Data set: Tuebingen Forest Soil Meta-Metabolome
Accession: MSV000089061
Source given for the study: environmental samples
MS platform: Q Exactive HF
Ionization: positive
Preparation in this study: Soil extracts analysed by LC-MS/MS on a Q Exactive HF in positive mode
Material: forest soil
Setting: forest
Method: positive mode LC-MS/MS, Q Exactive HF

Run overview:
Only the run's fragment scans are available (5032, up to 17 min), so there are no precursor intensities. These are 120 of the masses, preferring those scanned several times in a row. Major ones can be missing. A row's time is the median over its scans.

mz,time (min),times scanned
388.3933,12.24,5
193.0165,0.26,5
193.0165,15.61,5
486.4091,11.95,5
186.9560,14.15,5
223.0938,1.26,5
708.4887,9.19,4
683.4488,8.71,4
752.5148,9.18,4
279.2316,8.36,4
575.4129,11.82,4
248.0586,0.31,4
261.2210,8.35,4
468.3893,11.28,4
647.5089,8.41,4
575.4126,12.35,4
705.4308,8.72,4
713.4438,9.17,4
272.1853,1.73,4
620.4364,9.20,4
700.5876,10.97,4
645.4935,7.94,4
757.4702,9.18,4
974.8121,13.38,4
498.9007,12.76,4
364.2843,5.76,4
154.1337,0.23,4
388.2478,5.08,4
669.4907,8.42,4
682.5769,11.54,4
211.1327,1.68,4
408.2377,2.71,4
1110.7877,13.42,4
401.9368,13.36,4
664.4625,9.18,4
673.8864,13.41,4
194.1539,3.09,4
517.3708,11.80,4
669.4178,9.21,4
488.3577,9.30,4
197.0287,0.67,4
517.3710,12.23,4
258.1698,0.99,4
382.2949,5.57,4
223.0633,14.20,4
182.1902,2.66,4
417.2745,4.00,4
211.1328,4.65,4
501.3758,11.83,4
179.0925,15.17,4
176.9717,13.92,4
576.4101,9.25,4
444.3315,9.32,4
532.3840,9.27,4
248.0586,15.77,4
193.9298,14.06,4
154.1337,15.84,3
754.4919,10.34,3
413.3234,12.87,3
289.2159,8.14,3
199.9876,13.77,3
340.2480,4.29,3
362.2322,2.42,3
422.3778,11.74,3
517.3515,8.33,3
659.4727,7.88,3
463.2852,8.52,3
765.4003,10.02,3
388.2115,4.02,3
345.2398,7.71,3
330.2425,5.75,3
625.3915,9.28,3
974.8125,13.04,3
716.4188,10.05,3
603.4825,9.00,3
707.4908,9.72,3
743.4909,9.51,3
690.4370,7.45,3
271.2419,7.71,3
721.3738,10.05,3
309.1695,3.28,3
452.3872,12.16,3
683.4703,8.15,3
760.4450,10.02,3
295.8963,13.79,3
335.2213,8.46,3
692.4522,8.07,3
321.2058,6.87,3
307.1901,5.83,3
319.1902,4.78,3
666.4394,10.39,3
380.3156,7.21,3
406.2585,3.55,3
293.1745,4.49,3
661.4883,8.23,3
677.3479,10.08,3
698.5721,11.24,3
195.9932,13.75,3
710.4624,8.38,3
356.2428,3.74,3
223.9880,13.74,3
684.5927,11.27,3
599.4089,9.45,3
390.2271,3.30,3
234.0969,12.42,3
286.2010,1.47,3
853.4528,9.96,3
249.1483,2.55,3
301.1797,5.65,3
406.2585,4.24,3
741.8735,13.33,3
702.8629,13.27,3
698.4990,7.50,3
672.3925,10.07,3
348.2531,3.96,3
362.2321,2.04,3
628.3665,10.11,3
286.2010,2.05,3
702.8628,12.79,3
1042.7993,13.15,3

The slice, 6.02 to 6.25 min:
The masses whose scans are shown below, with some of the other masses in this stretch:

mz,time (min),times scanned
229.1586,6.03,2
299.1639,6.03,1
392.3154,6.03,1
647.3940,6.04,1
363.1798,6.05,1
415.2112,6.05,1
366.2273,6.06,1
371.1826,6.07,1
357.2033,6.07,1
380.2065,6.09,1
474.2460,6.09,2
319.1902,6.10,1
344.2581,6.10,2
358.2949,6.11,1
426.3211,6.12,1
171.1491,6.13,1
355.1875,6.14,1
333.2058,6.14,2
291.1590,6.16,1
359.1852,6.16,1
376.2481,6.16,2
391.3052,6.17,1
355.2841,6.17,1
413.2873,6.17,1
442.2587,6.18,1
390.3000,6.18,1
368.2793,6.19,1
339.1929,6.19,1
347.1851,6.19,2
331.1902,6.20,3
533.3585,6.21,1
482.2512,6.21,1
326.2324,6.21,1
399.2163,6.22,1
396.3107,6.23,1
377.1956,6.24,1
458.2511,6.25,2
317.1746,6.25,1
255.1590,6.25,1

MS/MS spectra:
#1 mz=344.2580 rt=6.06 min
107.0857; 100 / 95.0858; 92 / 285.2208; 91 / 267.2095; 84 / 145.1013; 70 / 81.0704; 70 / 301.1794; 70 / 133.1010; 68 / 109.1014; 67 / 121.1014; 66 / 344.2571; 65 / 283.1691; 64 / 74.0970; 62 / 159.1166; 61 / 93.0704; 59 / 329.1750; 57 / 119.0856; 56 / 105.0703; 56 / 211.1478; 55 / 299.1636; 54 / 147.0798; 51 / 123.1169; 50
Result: Ion formula C22H34NO2+; adduct and structure open.
Peaks: 74.0970 C4H12N+ | 81.0704 C6H9+ | 93.0704 C7H9+ | 95.0858 C7H11+ | 105.0703 C8H9+ | 107.0857 C8H11+ | 109.1014 C8H13+ | 119.0856 C9H11+ | 211.1478 C16H19+ | 285.2208 C20H29O+ (C2H5NO lost) | 344.2571 C22H34NO2+ (precursor)

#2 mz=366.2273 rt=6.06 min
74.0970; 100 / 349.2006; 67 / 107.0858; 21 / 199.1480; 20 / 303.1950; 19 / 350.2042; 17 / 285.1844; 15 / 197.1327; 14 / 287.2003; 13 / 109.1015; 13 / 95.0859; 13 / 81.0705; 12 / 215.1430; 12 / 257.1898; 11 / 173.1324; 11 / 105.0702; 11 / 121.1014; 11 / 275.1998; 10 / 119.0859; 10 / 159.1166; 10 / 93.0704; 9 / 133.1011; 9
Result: Ion formula C20H32NO5+; adduct and structure open.
Peaks: 81.0705 C6H9+ | 93.0704 C7H9+ | 95.0859 C7H11+ | 105.0702 C8H9+ | 107.0858 C8H11+ | 109.1015 C8H13+ | 119.0859 C9H11+ | 197.1327 C15H17+ | 199.1480 C15H19+ | 215.1430 C15H19O+ | 257.1898 C18H25O+ | 285.1844 C19H25O2+ | 287.2003 C19H27O2+ (CH5NO3 lost) | 303.1950 C19H27O3+ (CH5NO2 lost) | 349.2006 C20H29O5+ (NH3 lost)

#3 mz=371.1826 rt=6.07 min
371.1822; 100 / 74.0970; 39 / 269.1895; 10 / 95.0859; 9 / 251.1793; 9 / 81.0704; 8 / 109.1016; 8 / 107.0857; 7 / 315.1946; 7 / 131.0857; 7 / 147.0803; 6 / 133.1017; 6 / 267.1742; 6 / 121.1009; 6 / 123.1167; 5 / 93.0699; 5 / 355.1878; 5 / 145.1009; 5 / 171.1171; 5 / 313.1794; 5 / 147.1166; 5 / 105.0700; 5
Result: Likely formula C20H28O5 ([M+Na]+, ion C20H28NaO5+).
Peaks: 81.0704 C6H9+ | 93.0699 C7H9+ | 95.0859 C7H11+ | 105.0700 C8H9+ | 107.0857 C8H11+ | 109.1016 C8H13+ | 251.1793 C19H23+ | 267.1742 C19H23O+ | 269.1895 C19H25O+ | 313.1794 C20H25O3+ | 371.1822 C20H28NaO5+ (precursor)

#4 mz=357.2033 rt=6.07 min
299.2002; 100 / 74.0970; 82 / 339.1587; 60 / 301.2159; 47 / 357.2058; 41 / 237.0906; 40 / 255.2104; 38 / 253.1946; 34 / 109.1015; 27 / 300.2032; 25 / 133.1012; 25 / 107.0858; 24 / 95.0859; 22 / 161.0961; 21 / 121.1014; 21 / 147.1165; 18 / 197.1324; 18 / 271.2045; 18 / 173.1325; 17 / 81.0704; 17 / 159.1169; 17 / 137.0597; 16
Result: Likely formula C20H30O4 ([M+Na]+, ion C20H30NaO4+).
Peaks: 81.0704 C6H9+ | 95.0859 C7H11+ | 107.0858 C8H11+ | 109.1015 C8H13+ | 137.0597 C8H9O2+ | 161.0961 C11H13O+ | 197.1324 C15H17+ | 253.1946 C19H25+ | 255.2104 C19H27+ | 271.2045 C17H28NaO+ (C3H2O3 lost) | 299.2002 C20H27O2+ | 357.2058 C20H30NaO4+ (precursor)

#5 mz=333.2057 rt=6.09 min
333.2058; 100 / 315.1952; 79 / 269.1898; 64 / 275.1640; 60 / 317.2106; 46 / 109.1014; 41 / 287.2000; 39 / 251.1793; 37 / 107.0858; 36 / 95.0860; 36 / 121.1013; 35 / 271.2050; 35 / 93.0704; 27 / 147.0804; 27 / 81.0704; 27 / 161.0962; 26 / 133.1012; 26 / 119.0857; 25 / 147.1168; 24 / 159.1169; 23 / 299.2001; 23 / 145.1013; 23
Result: Ion formula C20H29O4+; adduct and structure open.
Peaks: 81.0704 C6H9+ | 93.0704 C7H9+ | 95.0860 C7H11+ | 107.0858 C8H11+ | 109.1014 C8H13+ | 119.0857 C9H11+ | 161.0962 C11H13O+ | 251.1793 C19H23+ | 269.1898 C19H25O+ (CH2O2 + H2O lost) | 275.1640 C17H23O3+ (C3H6O lost) | 287.2000 C19H27O2+ (CH2O2 lost) | 315.1952 C20H27O3+ (H2O lost) | 333.2058 C20H29O4+ (precursor)

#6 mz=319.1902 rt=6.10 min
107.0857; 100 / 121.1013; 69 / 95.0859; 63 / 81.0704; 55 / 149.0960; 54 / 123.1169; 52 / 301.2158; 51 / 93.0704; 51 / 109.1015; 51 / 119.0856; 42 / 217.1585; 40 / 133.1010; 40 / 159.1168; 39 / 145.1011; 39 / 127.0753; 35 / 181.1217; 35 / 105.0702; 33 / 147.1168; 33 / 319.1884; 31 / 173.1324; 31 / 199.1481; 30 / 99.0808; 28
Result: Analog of 7-ethenyl-1,4a,7-trimethyl-6-oxo-2,3,4,8,8a,9,10,10a-octahydrophenanthrene-1-carboxylic acid (C=CC1(C)CC2CCC3C(C)(C(=O)O)CCCC3(C)C2=CC1=O); mass difference +1.9793, +O -CH2. Ion C19H27O4+, neutral C19H26O4. The link is tentative.
Peaks: 81.0704 C6H9+ | 93.0704 C7H9+ | 95.0859 C7H11+ | 105.0702 C8H9+ | 107.0857 C8H11+ | 109.1015 C8H13+ | 119.0856 C9H11+ | 199.1481 C15H19+ | 217.1585 C15H21O+ | 319.1884 C19H27O4+ (precursor)

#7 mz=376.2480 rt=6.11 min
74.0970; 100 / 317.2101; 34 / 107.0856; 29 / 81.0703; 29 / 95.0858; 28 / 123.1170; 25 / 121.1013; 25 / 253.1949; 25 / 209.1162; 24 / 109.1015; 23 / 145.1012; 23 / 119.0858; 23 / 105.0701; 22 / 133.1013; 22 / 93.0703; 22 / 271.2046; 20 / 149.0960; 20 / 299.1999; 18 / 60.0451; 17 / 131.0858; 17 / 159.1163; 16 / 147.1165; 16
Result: Ion formula C22H34NO4+; adduct and structure open.
Peaks: 81.0703 C6H9+ | 93.0703 C7H9+ | 95.0858 C7H11+ | 105.0701 C8H9+ | 107.0856 C8H11+ | 109.1015 C8H13+ | 119.0858 C9H11+ | 253.1949 C19H25+

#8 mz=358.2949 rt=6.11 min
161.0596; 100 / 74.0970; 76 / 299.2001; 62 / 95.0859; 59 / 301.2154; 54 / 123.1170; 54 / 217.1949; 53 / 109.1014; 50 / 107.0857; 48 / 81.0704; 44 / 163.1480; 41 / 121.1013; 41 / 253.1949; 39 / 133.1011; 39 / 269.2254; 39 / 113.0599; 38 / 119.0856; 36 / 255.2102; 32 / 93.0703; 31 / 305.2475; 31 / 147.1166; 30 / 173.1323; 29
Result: Ion formula C20H40NO4+; adduct and structure open.
Peaks: 81.0704 C6H9+ | 93.0703 C7H9+ | 95.0859 C7H11+ | 107.0857 C8H11+ | 109.1014 C8H13+ | 113.0599 C6H9O2+ | 119.0856 C9H11+ | 163.1480 C12H19+ | 255.2102 C19H27+ | 305.2475 C20H33O2+ (2 H2O + NH3 lost)

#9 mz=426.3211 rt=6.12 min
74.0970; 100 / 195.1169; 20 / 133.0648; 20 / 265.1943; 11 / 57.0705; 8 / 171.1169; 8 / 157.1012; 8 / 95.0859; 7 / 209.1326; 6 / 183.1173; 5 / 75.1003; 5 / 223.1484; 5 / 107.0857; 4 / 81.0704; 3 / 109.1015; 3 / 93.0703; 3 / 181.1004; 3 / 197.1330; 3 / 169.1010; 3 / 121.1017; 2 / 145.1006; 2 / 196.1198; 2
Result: Ion formula C24H44NO5+; adduct and structure open.
Peaks: 57.0705 C4H9+ | 95.0859 C7H11+ | 133.0648 C9H9O+ | 183.1173 C14H15+ | 195.1169 C15H15+ | 209.1326 C16H17+ | 223.1484 C17H19+

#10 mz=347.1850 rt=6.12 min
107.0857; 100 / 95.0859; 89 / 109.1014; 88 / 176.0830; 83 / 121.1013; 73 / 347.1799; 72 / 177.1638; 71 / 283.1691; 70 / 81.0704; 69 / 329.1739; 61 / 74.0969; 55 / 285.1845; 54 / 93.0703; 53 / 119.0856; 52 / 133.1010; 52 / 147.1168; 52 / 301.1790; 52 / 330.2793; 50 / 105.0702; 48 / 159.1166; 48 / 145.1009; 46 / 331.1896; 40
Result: Mass differences fit CH2O2 + H2O to 283.1691. Fragments with one fitting formula: 119.0856 C9H11+, 109.1014 C8H13+, 107.0857 C8H11+, 105.0702 C8H9+, 95.0859 C7H11+, 93.0703 C7H9+, 81.0704 C6H9+, 74.0969 C4H12N+. No formula scored well. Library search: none.

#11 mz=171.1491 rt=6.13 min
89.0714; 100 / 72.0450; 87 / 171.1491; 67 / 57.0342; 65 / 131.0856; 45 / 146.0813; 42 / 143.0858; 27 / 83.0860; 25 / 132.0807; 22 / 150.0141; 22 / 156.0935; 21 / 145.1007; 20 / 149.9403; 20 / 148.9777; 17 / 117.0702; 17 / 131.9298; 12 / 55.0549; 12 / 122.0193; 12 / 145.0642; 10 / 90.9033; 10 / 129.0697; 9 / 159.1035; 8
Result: Likely formula C9H18N2O ([M+H]+, ion C9H19N2O+).
Peaks: 55.0549 C4H7+ | 57.0342 C3H5O+ | 72.0450 C3H6NO+ (C6H13N lost) | 83.0860 C6H11+ (C3H8N2O lost) | 89.0714 C3H9N2O+ (C6H10 lost) | 171.1491 C9H19N2O+ (precursor)

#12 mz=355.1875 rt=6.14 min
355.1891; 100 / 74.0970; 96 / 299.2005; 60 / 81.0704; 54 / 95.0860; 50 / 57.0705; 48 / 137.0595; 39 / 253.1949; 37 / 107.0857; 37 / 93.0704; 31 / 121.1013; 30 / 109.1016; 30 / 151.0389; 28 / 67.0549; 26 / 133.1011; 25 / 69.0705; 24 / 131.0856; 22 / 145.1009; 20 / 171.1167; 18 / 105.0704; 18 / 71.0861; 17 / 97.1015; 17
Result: Likely formula C20H28O4 ([M+Na]+, ion C20H28NaO4+).
Peaks: 57.0705 C4H9+ | 67.0549 C5H7+ | 69.0705 C5H9+ | 71.0861 C5H11+ | 81.0704 C6H9+ | 93.0704 C7H9+ | 95.0860 C7H11+ | 97.1015 C7H13+ | 105.0704 C8H9+ | 107.0857 C8H11+ | 109.1016 C8H13+ | 137.0595 C8H9O2+ | 151.0389 C8H7O3+ | 253.1949 C19H25+ | 355.1891 C20H28NaO4+ (precursor)

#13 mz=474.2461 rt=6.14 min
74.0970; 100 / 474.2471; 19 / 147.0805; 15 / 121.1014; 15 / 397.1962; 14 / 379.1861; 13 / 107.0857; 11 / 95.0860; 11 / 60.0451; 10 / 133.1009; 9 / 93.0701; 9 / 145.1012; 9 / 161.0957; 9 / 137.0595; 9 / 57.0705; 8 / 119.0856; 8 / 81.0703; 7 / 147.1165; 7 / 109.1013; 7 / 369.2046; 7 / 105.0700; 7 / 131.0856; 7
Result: Fragments with one fitting formula: 119.0856 C9H11+, 109.1013 C8H13+, 107.0857 C8H11+, 105.0700 C8H9+, 95.0860 C7H11+, 93.0701 C7H9+, 81.0703 C6H9+, 74.0970 C4H12N+. No formula scored well. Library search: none.

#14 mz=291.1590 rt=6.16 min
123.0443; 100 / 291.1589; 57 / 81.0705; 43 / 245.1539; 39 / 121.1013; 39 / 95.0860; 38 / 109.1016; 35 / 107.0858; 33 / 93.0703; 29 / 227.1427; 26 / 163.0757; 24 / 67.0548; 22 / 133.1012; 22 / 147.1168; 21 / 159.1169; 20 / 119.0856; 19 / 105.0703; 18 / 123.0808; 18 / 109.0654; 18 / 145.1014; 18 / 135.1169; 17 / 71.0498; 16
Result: Ion formula C17H23O4+; adduct and structure open.
Peaks: 67.0548 C5H7+ | 71.0498 C4H7O+ | 81.0705 C6H9+ | 93.0703 C7H9+ | 95.0860 C7H11+ | 105.0703 C8H9+ | 107.0858 C8H11+ | 109.0654 C7H9O+ | 109.1016 C8H13+ | 119.0856 C9H11+ | 123.0443 C7H7O2+ | 123.0808 C8H11O+ | 163.0757 C10H11O2+ | 227.1427 C16H19O+ (CH2O2 + H2O lost) | 245.1539 C16H21O2+ (CH2O2 lost) | 291.1589 C17H23O4+ (precursor)

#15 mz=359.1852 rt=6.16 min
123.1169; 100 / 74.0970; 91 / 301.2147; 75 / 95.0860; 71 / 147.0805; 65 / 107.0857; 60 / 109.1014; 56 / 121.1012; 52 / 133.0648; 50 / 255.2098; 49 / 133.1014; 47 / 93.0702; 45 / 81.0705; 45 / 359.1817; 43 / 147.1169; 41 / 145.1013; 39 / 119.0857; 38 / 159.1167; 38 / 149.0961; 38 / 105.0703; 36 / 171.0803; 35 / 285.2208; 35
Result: Tentative composition C21H27O5+.
Peaks: 81.0705 C6H9+ | 93.0702 C7H9+ | 95.0860 C7H11+ | 105.0703 C8H9+ | 107.0857 C8H11+ | 109.1014 C8H13+ | 119.0857 C9H11+ | 133.0648 C9H9O+ | 171.0803 C12H11O+ | 359.1817 C21H27O5+ (precursor)

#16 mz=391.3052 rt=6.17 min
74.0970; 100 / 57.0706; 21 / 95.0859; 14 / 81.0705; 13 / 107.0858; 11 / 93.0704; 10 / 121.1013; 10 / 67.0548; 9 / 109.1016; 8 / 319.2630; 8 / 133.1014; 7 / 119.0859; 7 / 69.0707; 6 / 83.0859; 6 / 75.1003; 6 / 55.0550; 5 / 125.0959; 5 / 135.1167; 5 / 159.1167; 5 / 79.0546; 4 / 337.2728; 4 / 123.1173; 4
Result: Tentative composition C21H43O6+. This scan alone may not settle the call. Some main peaks are unassigned, so the spectrum may be mixed.

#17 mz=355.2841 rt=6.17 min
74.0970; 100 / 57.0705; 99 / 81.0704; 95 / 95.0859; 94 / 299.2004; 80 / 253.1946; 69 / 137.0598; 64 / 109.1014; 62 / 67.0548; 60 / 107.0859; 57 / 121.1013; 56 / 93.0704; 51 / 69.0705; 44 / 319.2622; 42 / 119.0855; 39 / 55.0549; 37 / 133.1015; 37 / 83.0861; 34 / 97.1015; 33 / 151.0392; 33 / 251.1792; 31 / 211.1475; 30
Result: Ion formula C21H39O4+; adduct and structure open.
Peaks: 55.0549 C4H7+ | 57.0705 C4H9+ | 67.0548 C5H7+ | 69.0705 C5H9+ | 81.0704 C6H9+ | 83.0861 C6H11+ | 93.0704 C7H9+ | 95.0859 C7H11+ | 97.1015 C7H13+ | 107.0859 C8H11+ | 109.1014 C8H13+ | 119.0855 C9H11+ | 137.0598 C8H9O2+ | 253.1946 C19H25+

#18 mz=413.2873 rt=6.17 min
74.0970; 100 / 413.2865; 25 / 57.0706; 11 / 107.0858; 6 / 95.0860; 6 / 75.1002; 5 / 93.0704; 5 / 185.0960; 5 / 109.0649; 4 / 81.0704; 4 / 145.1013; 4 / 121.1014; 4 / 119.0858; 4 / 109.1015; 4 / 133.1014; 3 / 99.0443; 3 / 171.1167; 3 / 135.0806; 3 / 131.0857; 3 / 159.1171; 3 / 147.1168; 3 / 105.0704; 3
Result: Tentative composition C21H42NaO6+. This ion alone may not settle the call. Some main peaks are unassigned, so the spectrum may be mixed.

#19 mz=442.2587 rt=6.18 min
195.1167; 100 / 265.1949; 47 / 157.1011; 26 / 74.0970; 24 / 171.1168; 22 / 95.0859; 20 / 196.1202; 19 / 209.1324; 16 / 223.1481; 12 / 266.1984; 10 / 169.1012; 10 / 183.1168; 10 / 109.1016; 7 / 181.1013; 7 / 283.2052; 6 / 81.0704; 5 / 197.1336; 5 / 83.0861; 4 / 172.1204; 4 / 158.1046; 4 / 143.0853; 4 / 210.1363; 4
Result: Tentative composition C26H36NO5+.
Peaks: 74.0970 C4H12N+ | 81.0704 C6H9+ | 83.0861 C6H11+ | 95.0859 C7H11+ | 109.1016 C8H13+ | 169.1012 C13H13+ | 181.1013 C14H13+ | 183.1168 C14H15+ | 195.1167 C15H15+ | 197.1336 C15H17+ | 209.1324 C16H17+ | 223.1481 C17H19+ | 265.1949 C20H25+ | 283.2052 C20H27O+

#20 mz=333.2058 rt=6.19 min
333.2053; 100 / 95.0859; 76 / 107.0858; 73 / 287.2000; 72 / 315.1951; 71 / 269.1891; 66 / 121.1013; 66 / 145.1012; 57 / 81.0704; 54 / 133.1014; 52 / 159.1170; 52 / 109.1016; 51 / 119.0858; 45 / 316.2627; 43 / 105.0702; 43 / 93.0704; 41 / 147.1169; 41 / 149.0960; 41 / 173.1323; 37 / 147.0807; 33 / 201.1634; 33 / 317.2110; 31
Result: Ion formula C20H29O4+; adduct and structure open.
Peaks: 81.0704 C6H9+ | 93.0704 C7H9+ | 95.0859 C7H11+ | 105.0702 C8H9+ | 107.0858 C8H11+ | 109.1016 C8H13+ | 119.0858 C9H11+ | 201.1634 C15H21+ | 287.2000 C19H27O2+ (CH2O2 lost) | 315.1951 C20H27O3+ (H2O lost) | 333.2053 C20H29O4+ (precursor)

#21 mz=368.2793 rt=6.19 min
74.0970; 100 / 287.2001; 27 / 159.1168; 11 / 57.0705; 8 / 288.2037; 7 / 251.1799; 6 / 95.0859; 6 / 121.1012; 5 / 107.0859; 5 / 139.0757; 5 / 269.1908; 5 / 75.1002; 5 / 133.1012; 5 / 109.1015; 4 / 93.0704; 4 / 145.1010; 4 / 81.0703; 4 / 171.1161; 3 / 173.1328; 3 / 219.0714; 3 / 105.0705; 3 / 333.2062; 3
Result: Ion formula C21H38NO4+; adduct and structure open.
Peaks: 57.0705 C4H9+ | 95.0859 C7H11+ | 107.0859 C8H11+ | 109.1015 C8H13+ | 139.0757 C8H11O2+ | 251.1799 C19H23+ | 269.1908 C19H25O+ | 287.2001 C19H27O2+

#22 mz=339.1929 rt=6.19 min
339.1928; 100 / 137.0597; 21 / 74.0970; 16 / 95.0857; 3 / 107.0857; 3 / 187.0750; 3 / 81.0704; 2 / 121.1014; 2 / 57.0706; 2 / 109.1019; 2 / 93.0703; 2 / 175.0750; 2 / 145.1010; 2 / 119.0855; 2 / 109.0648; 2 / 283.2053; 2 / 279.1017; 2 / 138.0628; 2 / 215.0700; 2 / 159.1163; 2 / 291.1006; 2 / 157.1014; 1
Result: Likely formula C20H28O3 ([M+Na]+, ion C20H28NaO3+).
Peaks: 57.0706 C4H9+ | 81.0704 C6H9+ | 93.0703 C7H9+ | 95.0857 C7H11+ | 107.0857 C8H11+ | 109.0648 C7H9O+ | 109.1019 C8H13+ | 119.0855 C9H11+ | 137.0597 C8H9O2+ | 175.0750 C11H11O2+ | 187.0750 C12H11O2+ | 339.1928 C20H28NaO3+ (precursor)
Ranked candidates for C20H28O3 [M+Na]+: 0.07 CC(C)c1ccc2c(c1)C(O)CC1C(C)(C(=O)O)CCCC21C | 0.04 Pisiferic acid, CC(C)c1cc2c(cc1O)C1(C(=O)O)CCCC(C)(C)C1CC2 | 0.89 none of these

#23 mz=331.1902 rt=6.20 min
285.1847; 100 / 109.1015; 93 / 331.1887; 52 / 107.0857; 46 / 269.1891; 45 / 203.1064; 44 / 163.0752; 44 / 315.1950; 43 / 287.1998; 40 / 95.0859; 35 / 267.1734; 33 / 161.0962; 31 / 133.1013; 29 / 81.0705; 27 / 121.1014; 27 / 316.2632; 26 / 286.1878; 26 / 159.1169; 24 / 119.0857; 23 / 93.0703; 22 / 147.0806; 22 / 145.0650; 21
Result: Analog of 9-hydroxy-1,4a-dimethyl-7-propan-2-yl-2,3,4,9,10,10a-hexahydrophenanthrene-1-carboxylic acid (CC(C)c1ccc2c(c1)C(O)CC1C(C)(C(=O)O)CCCC21C); mass difference +13.9793, +O -H2. Formula C20H26O4, [M+H]+. Treat the relationship as a lead only.
Peaks: 81.0705 C6H9+ | 93.0703 C7H9+ | 95.0859 C7H11+ | 107.0857 C8H11+ | 109.1015 C8H13+ | 119.0857 C9H11+ | 145.0650 C10H9O+ | 161.0962 C11H13O+ | 163.0752 C10H11O2+ | 203.1064 C13H15O2+ | 285.1847 C19H25O2+ (CH2O2 lost) | 331.1887 C20H27O4+ (precursor)

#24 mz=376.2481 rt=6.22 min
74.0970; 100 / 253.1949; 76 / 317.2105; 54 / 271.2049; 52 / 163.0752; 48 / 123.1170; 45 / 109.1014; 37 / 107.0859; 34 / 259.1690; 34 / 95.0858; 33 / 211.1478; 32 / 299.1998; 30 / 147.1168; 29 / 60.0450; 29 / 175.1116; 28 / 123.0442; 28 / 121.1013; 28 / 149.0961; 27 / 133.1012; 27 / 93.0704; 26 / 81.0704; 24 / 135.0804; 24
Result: Ion formula C22H34NO4+; adduct and structure open. Likely class: Prenol lipids.
Peaks: 60.0450 C2H6NO+ | 74.0970 C4H12N+ | 81.0704 C6H9+ | 93.0704 C7H9+ | 95.0858 C7H11+ | 107.0859 C8H11+ | 109.1014 C8H13+ | 123.0442 C7H7O2+ | 135.0804 C9H11O+ | 163.0752 C10H11O2+ | 175.1116 C12H15O+ | 211.1478 C16H19+ | 253.1949 C19H25+ | 259.1690 C17H23O2+

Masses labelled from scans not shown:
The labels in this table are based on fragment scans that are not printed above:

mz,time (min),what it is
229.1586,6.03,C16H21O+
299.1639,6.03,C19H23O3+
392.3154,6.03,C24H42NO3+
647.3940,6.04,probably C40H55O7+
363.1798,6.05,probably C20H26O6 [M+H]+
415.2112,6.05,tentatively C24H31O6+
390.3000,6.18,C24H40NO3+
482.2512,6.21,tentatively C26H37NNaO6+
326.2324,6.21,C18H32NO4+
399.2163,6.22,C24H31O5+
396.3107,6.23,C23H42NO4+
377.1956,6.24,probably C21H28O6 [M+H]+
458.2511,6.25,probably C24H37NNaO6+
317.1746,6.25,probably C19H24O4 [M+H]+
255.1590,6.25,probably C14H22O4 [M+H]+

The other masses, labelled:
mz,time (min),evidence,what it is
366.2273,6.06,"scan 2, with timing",probably [M+NH4]+ of the molecule that gives 371.1826 (C20H28O5)
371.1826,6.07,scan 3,probably C20H28O5 [M+Na]+
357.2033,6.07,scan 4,probably C20H30O4 [M+Na]+
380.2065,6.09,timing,probably [M+NH4]+ of the molecule that gives 363.1798 (C20H26O6)
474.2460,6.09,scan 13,unlabelled
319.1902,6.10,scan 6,C19H27O4+
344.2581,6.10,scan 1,C22H34NO2+
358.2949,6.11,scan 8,C20H40NO4+
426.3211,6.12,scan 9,C24H44NO5+
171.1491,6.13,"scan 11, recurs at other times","probably C9H18N2O [M+H]+ (perhaps background, or a peak's tail)"
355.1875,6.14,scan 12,probably C20H28O4 [M+Na]+
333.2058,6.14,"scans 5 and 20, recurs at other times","C20H29O4+ (perhaps background, or a peak's tail)"
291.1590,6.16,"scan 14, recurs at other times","C17H23O4+ (perhaps background, or a peak's tail)"
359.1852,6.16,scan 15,tentatively C21H27O5+
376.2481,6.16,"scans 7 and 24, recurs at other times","C22H34NO4+ (perhaps background, or a peak's tail)"
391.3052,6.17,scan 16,tentatively C21H43O6+ (the spectrum may be mixed)
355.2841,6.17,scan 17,C21H39O4+
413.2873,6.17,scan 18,tentatively C21H42NaO6+ (the spectrum may be mixed)
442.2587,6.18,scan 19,tentatively C26H36NO5+
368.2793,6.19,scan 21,C21H38NO4+
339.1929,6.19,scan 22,probably C20H28O3 [M+Na]+
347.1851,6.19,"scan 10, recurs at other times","unlabelled (perhaps background, or a peak's tail)"
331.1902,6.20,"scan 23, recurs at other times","probably C20H26O4 [M+H]+ (perhaps background, or a peak's tail)"
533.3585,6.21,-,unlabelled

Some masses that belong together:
- At 6.05 min, 2 masses probably come from one molecule, C20H26O6: 363.1798 [M+H]+ and 380.2065 [M+NH4]+.
- At 6.07 min, 2 masses probably come from one molecule, C20H28O5: 371.1826 [M+Na]+ and 366.2273 [M+NH4]+.